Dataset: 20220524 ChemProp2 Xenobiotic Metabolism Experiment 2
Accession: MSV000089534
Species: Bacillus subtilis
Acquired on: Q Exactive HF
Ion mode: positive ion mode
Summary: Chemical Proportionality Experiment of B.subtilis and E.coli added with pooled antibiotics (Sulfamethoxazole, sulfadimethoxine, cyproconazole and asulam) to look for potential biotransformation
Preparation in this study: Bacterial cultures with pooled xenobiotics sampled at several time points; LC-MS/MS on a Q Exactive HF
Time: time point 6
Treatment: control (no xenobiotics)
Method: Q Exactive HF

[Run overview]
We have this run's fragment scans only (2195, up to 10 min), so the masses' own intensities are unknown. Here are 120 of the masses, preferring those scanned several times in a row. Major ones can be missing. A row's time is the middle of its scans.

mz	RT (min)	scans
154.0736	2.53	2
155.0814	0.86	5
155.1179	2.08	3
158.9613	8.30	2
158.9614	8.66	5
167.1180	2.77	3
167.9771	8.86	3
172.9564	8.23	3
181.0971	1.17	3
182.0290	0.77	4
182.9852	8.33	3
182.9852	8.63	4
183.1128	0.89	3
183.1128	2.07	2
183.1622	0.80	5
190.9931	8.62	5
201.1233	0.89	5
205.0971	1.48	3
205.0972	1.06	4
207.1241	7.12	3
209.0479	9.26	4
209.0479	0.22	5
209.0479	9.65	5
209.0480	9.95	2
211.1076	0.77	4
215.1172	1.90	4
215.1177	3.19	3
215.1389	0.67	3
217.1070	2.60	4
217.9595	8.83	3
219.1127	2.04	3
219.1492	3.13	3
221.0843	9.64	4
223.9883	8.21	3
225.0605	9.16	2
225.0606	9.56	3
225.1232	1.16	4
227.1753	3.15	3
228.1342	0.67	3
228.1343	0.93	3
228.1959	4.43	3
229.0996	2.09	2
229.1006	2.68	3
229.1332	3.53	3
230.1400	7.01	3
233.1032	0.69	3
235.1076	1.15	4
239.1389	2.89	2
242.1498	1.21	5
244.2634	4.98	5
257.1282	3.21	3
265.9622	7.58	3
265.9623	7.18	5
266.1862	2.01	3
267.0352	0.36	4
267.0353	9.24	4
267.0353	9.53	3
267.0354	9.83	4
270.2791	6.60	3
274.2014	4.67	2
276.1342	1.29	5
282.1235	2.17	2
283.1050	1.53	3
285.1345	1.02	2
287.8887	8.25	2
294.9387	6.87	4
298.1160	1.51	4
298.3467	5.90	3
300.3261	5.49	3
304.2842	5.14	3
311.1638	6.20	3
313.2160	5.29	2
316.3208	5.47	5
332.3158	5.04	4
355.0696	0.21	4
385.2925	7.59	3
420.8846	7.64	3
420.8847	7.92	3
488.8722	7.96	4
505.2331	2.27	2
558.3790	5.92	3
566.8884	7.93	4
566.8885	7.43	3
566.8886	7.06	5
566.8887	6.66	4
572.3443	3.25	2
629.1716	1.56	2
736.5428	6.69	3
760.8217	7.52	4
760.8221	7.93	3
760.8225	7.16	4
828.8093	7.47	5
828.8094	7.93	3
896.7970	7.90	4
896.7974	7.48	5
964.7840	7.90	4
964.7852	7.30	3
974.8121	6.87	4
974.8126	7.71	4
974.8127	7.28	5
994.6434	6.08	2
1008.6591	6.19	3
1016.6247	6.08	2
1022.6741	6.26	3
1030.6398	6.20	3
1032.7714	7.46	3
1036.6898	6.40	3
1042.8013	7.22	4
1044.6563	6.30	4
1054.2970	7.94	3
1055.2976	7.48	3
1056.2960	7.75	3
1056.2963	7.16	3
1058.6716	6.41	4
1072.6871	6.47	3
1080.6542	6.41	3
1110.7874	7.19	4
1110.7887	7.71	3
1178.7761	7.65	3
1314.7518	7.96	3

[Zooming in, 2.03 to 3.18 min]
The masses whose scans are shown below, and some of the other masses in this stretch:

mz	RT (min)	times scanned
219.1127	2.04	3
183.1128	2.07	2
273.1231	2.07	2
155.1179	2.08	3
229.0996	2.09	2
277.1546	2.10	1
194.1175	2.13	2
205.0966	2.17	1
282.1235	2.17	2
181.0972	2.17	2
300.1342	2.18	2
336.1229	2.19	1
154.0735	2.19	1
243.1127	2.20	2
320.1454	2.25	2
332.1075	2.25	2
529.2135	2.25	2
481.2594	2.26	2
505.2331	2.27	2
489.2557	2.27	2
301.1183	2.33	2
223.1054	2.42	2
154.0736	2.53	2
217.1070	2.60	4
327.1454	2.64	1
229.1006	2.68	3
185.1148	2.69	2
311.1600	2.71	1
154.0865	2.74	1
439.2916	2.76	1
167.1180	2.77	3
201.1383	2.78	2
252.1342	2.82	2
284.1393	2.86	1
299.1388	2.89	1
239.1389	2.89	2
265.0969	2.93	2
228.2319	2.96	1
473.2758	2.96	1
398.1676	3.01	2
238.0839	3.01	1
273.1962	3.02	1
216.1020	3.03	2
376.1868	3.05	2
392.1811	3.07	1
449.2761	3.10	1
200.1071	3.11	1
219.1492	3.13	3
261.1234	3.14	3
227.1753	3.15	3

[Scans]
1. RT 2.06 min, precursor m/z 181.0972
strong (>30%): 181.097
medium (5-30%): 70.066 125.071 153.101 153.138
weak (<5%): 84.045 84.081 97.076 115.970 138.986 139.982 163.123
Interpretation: Ion formula probably C9H13N2O2+. May be an in-source fragment. Estimated probability 0.89.
Assigned peaks: 70.066: C4H8N+; 84.045: C4H6NO+ (C5H7NO lost); 84.081: C5H10N+ (C4H3NO2 lost); 97.076: C5H9N2+ (C4H4O2 lost); 125.071: C6H9N2O+ (C3H4O lost); 153.101: C8H13N2O+ (CO lost); 181.097: C9H13N2O2+ precursor

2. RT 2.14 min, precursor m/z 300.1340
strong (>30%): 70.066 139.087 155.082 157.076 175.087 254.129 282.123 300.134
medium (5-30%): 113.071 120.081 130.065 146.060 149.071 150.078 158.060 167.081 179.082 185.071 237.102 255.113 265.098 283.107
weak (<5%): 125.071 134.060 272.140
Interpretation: [M+H]+ of C16H17N3O3; a weak lead is O=C1C2CC3(O)c4ccccc4NC3N2C(=O)C2CCCN12 or something close to it. Estimated probability 0.53.
Assigned peaks: 70.066: C4H8N+; 113.071: C5H9N2O+; 120.081: C8H10N+; 130.065: C9H8N+; 134.060: C8H8NO+; 139.087: C7H11N2O+; 146.060: C9H8NO+; 149.071: C8H9N2O+; 155.082: C7H11N2O2+; 157.076: C10H9N2+; 158.060: C10H8NO+; 167.081: C8H11N2O2+; 175.087: C10H11N2O+; 179.082: C9H11N2O2+; 185.071: C11H9N2O+; 237.102: C15H13N2O+ (CH5NO2 lost); 254.129: C15H16N3O+ (CH2O2 lost); 255.113: C15H15N2O2+ (CH3NO lost); 265.098: C16H13N2O2+ (H2O + NH3 lost); 282.123: C16H16N3O2+ (H2O lost); 300.134: C16H18N3O3+ precursor

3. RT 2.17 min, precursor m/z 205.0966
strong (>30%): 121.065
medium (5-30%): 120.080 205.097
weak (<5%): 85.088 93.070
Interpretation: C11H13N2O2+; most likely C11H12N2O2 as [M+H]+. No structure assigned. Estimated probability 0.72.
Assigned peaks: 120.080: C8H10N+ (C3H3NO2 lost); 121.065: C8H9O+ (C3H4N2O lost); 205.097: C11H13N2O2+ precursor
Structure candidates for C11H12N2O2 [M+H]+, most likely first: 0.44 2-cyano-N-[2-(4-hydroxyphenyl)ethyl]acetamide, N#CCC(=O)NCCc1ccc(O)cc1; 0.56 not listed

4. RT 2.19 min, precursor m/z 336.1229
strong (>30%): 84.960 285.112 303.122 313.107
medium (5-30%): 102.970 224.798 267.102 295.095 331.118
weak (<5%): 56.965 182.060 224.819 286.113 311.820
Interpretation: Probably not a sample metabolite as such: calcium adduct ion, CaC14H22N3O4+. Estimated probability 0.66.

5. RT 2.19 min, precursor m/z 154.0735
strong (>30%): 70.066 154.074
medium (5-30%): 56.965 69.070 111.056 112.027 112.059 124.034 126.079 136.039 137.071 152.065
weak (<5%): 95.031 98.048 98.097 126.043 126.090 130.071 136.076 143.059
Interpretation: Mass differences fit CO to 126.079, C3H6 to 112.027. By mass alone: 137.071 C7H9N2O+, 111.056 C5H7N2O+.

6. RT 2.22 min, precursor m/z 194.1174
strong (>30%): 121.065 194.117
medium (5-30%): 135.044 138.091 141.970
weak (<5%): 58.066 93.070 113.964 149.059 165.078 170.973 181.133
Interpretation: C11H16NO2+; most likely C11H15NO2 as [M+H]+. No structure assigned. Estimated probability 0.72.
Assigned peaks: 58.066: C3H8N+; 93.070: C7H9+; 121.065: C8H9O+ (C3H7NO lost); 135.044: C8H7O2+ (C3H9N lost); 138.091: C8H12NO+ (C3H4O lost); 194.117: C11H16NO2+ precursor

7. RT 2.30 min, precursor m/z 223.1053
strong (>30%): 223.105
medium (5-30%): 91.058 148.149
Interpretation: Ion formula probably C9H16N2NaO3+. This ion alone may not settle the call.

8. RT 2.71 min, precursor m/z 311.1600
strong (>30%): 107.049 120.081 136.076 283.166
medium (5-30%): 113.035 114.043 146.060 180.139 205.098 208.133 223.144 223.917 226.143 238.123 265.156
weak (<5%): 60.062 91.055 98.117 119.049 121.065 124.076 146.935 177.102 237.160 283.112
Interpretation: Ion formula probably C15H23N2O5+. Estimated probability 0.70.
Assigned peaks: 107.049: C7H7O+; 113.035: C4H5N2O2+; 120.081: C8H10N+; 121.065: C8H9O+; 136.076: C8H10NO+; 146.060: C9H8NO+; 180.139: C11H18NO+; 205.098: C11H13N2O2+; 208.133: C12H18NO2+; 223.144: C12H19N2O2+ (C3H4O3 lost); 226.143: C12H20NO3+ (C3H3NO2 lost); 237.160: C13H21N2O2+ (C2H2O3 lost); 283.166: C14H23N2O4+ (CO lost)

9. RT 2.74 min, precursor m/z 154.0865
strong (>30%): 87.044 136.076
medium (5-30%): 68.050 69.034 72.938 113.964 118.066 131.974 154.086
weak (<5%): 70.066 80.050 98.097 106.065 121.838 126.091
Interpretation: C8H12NO2+; most likely C8H11NO2 as [M+H]+. No structure assigned. Estimated probability 0.98.
Assigned peaks: 68.050: C4H6N+ (C4H6O2 lost); 69.034: C4H5O+ (C4H7NO lost); 70.066: C4H8N+ (C4H4O2 lost); 87.044: C4H7O2+ (C4H5N lost); 98.097: C6H12N+ (C2O2 lost); 118.066: C8H8N+ (2 H2O lost); 136.076: C8H10NO+ (H2O lost); 154.086: C8H12NO2+ precursor
Structure candidates for C8H11NO2 [M+H]+, most likely first: 0.16 4-pyrrol-1-ylbutanoic acid, O=C(O)CCCn1cccc1 (in silico); 0.84 not listed

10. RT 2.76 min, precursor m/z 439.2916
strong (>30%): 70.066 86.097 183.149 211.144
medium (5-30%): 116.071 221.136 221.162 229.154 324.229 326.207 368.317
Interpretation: C22H39N4O5+; most likely C22H38N4O5 as [M+H]+. No structure assigned. Estimated probability 0.96.
Assigned peaks: 70.066: C4H8N+; 86.097: C5H12N+; 116.071: C5H10NO2+; 183.149: C10H19N2O+; 211.144: C11H19N2O2+; 229.154: C11H21N2O3+; 324.229: C17H30N3O3+; 326.207: C16H28N3O4+
Structure candidates for C22H38N4O5 [M+H]+, most likely first: 0.04 CC(C)CC(N)C(=O)N1CCCC1C(=O)N1CCCC1C(=O)NC(CC(C)C)C(=O)O; 0.04 CCC(C)C(NC(=O)C1CCCN1C(=O)C1CCCN1C(=O)C(N)CC(C)C)C(=O)O (in silico); 0.03 CCC(C)C(N)C(=O)N1CCCC1C(=O)N1CCCC1C(=O)NC(C(=O)O)C(C)CC (in silico); 0.03 CCC(C)C(N)C(=O)N1CCCC1C(=O)N1CCCC1C(=O)NC(CC(C)C)C(=O)O (in silico); 0.86 not listed

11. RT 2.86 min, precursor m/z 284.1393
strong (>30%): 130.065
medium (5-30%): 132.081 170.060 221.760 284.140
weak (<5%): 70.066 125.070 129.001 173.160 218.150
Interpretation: Neutral formula C16H17N3O2 ([M+H]+); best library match cyclo(L-Trp-L-Pro), SMILES O=C1NC(Cc2c[nH]c3ccccc23)C(=O)N2CCCC12.
Assigned peaks: 70.066: C4H8N+ pyrrolinium (proline/pyrrolidine immonium); 125.070: C6H9N2O+; 130.065: C9H8N+ indolylmethyl (quinolinium); 132.081: C9H10N+; 170.060: C11H8NO+; 284.140: C16H18N3O2+ precursor

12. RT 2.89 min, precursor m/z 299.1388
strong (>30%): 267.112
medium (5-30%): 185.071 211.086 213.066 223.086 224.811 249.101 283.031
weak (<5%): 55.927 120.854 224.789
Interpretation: C17H19N2O3+; most likely C17H18N2O3 as [M+H]+. No structure assigned. Estimated probability 0.98. Likely class: Harmala alkaloids.
Assigned peaks: 185.071: C11H9N2O+; 213.066: C12H9N2O2+ (C5H10O lost); 223.086: C14H11N2O+ (C3H8O2 lost); 267.112: C16H15N2O2+ (CH4O lost)

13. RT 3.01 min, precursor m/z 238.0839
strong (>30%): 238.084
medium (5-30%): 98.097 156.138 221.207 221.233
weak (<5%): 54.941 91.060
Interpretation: The ion is C13H13NNaO2+. This ion alone may not settle the call.

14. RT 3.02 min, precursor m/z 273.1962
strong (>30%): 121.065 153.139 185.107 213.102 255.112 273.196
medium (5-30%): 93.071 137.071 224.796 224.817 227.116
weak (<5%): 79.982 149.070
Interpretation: Ion formula probably C17H25N2O+. Estimated probability 0.50.
Assigned peaks: 93.071: C7H9+; 121.065: C8H9O+; 137.071: C7H9N2O+; 149.070: C8H9N2O+; 153.139: C9H17N2+; 185.107: C12H13N2+ (C5H12O lost); 273.196: C17H25N2O+ precursor

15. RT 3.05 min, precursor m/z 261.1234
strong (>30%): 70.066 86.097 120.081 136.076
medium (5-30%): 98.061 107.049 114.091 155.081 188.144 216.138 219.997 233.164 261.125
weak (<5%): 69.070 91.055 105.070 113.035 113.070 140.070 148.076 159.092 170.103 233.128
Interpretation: Likely cyclo(tyrosyl-prolyl), O=C1NC(Cc2ccc(O)cc2)C(=O)N2CCCC12 or a close isomer (C14H16N2O3, [M+H]+). Estimated probability 0.88.
Assigned peaks: 70.066: C4H8N+; 86.097: C5H12N+; 98.061: C5H8NO+; 107.049: C7H7O+; 114.091: C6H12NO+; 120.081: C8H10N+; 136.076: C8H10NO+; 155.081: C7H11N2O2+; 261.125: C14H17N2O3+ precursor

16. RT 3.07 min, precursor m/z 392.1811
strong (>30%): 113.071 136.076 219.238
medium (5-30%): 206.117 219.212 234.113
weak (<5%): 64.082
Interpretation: By mass alone: 136.076 C8H10NO+, 113.071 C5H9N2O+. Often a marker: 136.076 (tyrosine immonium); isomers are possible.

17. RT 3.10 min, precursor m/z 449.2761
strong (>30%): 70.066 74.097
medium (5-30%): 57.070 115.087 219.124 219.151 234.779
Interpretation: By mass alone: 115.087 C5H11N2O+, 74.097 C4H12N+, 57.070 C4H9+.

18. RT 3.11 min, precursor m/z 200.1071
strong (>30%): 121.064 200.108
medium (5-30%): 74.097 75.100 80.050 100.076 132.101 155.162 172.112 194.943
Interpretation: Ion formula probably C13H14NO+.

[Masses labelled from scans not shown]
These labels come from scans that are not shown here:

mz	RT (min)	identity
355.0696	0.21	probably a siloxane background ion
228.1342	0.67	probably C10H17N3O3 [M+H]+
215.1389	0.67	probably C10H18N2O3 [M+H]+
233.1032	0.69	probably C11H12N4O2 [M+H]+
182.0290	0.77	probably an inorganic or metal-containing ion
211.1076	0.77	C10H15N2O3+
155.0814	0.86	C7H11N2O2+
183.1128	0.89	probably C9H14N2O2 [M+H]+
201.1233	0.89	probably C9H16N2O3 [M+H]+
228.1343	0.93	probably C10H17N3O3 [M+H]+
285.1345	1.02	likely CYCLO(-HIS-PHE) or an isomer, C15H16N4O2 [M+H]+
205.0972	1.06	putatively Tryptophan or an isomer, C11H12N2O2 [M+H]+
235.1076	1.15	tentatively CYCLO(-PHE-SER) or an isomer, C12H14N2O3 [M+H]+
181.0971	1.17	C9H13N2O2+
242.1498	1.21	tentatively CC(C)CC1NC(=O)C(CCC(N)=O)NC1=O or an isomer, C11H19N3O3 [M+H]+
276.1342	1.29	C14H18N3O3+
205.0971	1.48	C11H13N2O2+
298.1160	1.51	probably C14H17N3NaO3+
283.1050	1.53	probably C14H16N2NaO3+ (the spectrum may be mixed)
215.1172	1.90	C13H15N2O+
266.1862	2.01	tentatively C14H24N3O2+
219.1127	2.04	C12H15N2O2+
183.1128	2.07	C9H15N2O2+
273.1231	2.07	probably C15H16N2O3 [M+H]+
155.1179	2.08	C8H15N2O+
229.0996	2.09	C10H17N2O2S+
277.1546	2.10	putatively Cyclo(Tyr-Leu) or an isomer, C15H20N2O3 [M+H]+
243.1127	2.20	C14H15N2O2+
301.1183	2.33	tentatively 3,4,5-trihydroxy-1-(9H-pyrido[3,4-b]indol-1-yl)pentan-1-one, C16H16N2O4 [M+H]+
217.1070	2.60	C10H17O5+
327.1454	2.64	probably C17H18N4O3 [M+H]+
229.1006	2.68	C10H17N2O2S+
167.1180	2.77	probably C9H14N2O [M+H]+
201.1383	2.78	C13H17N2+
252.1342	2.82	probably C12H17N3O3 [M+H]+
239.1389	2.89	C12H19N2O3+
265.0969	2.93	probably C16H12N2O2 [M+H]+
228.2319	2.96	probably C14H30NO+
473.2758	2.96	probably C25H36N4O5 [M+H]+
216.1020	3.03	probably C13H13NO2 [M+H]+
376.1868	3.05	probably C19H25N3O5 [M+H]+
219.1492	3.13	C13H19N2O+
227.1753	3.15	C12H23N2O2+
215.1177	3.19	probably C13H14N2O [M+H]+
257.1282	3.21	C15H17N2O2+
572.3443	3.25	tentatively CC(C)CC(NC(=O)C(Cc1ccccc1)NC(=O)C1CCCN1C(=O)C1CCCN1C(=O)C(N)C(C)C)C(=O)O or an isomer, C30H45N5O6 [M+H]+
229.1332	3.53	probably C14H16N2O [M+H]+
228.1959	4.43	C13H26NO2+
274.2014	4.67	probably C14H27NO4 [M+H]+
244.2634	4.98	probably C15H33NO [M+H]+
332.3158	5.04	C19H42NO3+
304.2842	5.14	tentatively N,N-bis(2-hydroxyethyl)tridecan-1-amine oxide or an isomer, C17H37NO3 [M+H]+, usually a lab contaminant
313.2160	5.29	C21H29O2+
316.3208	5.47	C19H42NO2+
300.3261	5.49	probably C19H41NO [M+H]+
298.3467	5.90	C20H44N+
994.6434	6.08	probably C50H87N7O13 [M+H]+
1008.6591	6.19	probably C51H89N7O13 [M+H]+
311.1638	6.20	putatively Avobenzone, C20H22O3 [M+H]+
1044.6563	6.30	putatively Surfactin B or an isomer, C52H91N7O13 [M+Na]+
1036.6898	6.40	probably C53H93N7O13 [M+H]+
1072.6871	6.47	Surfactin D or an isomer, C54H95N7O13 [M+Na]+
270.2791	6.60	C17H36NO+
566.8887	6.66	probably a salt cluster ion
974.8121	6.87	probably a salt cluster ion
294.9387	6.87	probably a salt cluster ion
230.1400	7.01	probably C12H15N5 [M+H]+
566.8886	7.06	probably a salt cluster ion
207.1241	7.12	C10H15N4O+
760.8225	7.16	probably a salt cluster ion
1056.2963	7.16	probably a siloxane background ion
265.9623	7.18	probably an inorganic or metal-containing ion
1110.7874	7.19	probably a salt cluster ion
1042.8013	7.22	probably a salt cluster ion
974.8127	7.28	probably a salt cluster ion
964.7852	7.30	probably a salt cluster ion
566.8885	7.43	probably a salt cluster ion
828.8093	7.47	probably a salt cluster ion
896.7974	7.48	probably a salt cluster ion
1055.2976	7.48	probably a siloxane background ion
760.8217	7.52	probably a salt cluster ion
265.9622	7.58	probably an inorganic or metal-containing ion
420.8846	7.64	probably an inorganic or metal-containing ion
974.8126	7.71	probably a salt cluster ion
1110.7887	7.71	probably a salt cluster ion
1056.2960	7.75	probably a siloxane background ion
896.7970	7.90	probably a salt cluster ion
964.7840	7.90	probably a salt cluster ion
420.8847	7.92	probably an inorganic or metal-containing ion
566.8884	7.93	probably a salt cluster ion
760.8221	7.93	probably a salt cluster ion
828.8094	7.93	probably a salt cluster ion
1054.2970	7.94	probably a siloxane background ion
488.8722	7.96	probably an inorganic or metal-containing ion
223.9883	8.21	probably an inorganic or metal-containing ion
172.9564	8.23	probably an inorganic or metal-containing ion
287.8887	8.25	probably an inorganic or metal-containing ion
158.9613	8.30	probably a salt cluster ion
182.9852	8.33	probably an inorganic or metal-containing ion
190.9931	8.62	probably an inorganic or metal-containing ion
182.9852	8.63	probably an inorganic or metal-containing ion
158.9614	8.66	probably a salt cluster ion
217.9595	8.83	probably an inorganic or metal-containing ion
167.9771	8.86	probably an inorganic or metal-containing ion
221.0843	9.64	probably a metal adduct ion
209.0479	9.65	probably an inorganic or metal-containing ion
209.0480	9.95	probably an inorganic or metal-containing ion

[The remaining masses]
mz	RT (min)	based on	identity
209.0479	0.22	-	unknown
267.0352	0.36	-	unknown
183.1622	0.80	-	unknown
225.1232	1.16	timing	probably [M+H-NH3]+ of the molecule that gives 242.1498 (tentatively CC(C)CC1NC(=O)C(CCC(N)=O)NC1=O or an isomer)
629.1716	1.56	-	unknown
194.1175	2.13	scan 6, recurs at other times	probably C11H15NO2 [M+H]+ (perhaps background, or a peak's tail)
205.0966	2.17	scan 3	probably C11H12N2O2 [M+H]+
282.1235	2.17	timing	probably [M+H-H2O]+ of the molecule that gives 300.1342 (tentatively O=C1C2CC3(O)c4ccccc4NC3N2C(=O)C2CCCN12 or an isomer)
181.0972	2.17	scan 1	tentatively C9H13N2O2+
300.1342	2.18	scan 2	tentatively O=C1C2CC3(O)c4ccccc4NC3N2C(=O)C2CCCN12 or an isomer, C16H17N3O3 [M+H]+
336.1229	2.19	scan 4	probably a calcium adduct ion
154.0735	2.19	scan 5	unknown
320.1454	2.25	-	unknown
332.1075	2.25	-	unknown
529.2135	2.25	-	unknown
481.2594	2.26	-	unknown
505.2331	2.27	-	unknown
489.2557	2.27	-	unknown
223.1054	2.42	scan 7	tentatively C9H16N2NaO3+
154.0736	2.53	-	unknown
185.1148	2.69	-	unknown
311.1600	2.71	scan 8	tentatively C15H23N2O5+
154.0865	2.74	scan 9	probably C8H11NO2 [M+H]+
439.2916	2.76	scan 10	probably C22H38N4O5 [M+H]+
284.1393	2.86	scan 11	putatively cyclo(L-Trp-L-Pro), C16H17N3O2 [M+H]+
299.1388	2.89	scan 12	probably C17H18N2O3 [M+H]+
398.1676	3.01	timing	probably [M+Na]+ of the molecule that gives 376.1868 (C19H25N3O5)
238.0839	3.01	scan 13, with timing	probably [M+Na]+ of the molecule that gives 216.1020 (C13H13NO2)
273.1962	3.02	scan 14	tentatively C17H25N2O+
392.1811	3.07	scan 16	unknown
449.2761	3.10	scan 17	unknown
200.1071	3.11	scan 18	tentatively C13H14NO+
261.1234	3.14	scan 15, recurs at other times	likely cyclo(tyrosyl-prolyl) or an isomer, C14H16N2O3 [M+H]+ (perhaps background, or a peak's tail)
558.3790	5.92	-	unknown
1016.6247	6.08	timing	probably [M+Na]+ of the molecule that gives 994.6434 (C50H87N7O13)
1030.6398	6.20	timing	probably [M+Na]+ of the molecule that gives 1008.6591 (C51H89N7O13)
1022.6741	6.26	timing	probably [M+H]+ of the molecule that gives 1044.6563 (putatively Surfactin B or an isomer)
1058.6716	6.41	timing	probably [M+Na]+ of the molecule that gives 1036.6898 (C53H93N7O13)
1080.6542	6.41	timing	probably [M+2Na-H]+ of the molecule that gives 1036.6898 (C53H93N7O13)
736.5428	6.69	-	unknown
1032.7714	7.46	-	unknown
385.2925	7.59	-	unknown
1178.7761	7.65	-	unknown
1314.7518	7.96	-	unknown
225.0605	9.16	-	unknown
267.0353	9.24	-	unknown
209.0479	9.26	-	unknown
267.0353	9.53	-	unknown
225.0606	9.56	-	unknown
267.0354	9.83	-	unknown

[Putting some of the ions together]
- At 1.21 min, 2 masses probably come from one molecule, tentatively CC(C)CC1NC(=O)C(CCC(N)=O)NC1=O or an isomer (C11H19N3O3): 242.1498 [M+H]+ and 225.1232 [M+H-NH3]+.
- At 2.18 min, 2 masses probably come from one molecule, tentatively O=C1C2CC3(O)c4ccccc4NC3N2C(=O)C2CCCN12 or an isomer (C16H17N3O3): 300.1342 [M+H]+ and 282.1235 [M+H-H2O]+.
- At 3.03 min, 2 masses probably come from one molecule, C13H13NO2: 216.1020 [M+H]+ and 238.0839 [M+Na]+.
- At 3.05 min, 2 masses probably come from one molecule, C19H25N3O5: 376.1868 [M+H]+ and 398.1676 [M+Na]+.
- At 6.08 min, 2 masses probably come from one molecule, C50H87N7O13: 994.6434 [M+H]+ and 1016.6247 [M+Na]+.
- At 6.19 min, 2 masses probably come from one molecule, C51H89N7O13: 1008.6591 [M+H]+ and 1030.6398 [M+Na]+.
- At 6.30 min, 2 masses probably come from one molecule, putatively Surfactin B or an isomer (C52H91N7O13): 1044.6563 [M+Na]+ and 1022.6741 [M+H]+.
- At 6.40 min, 3 masses probably come from one molecule, C53H93N7O13: 1036.6898 [M+H]+, 1058.6716 [M+Na]+ and 1080.6542 [M+2Na-H]+.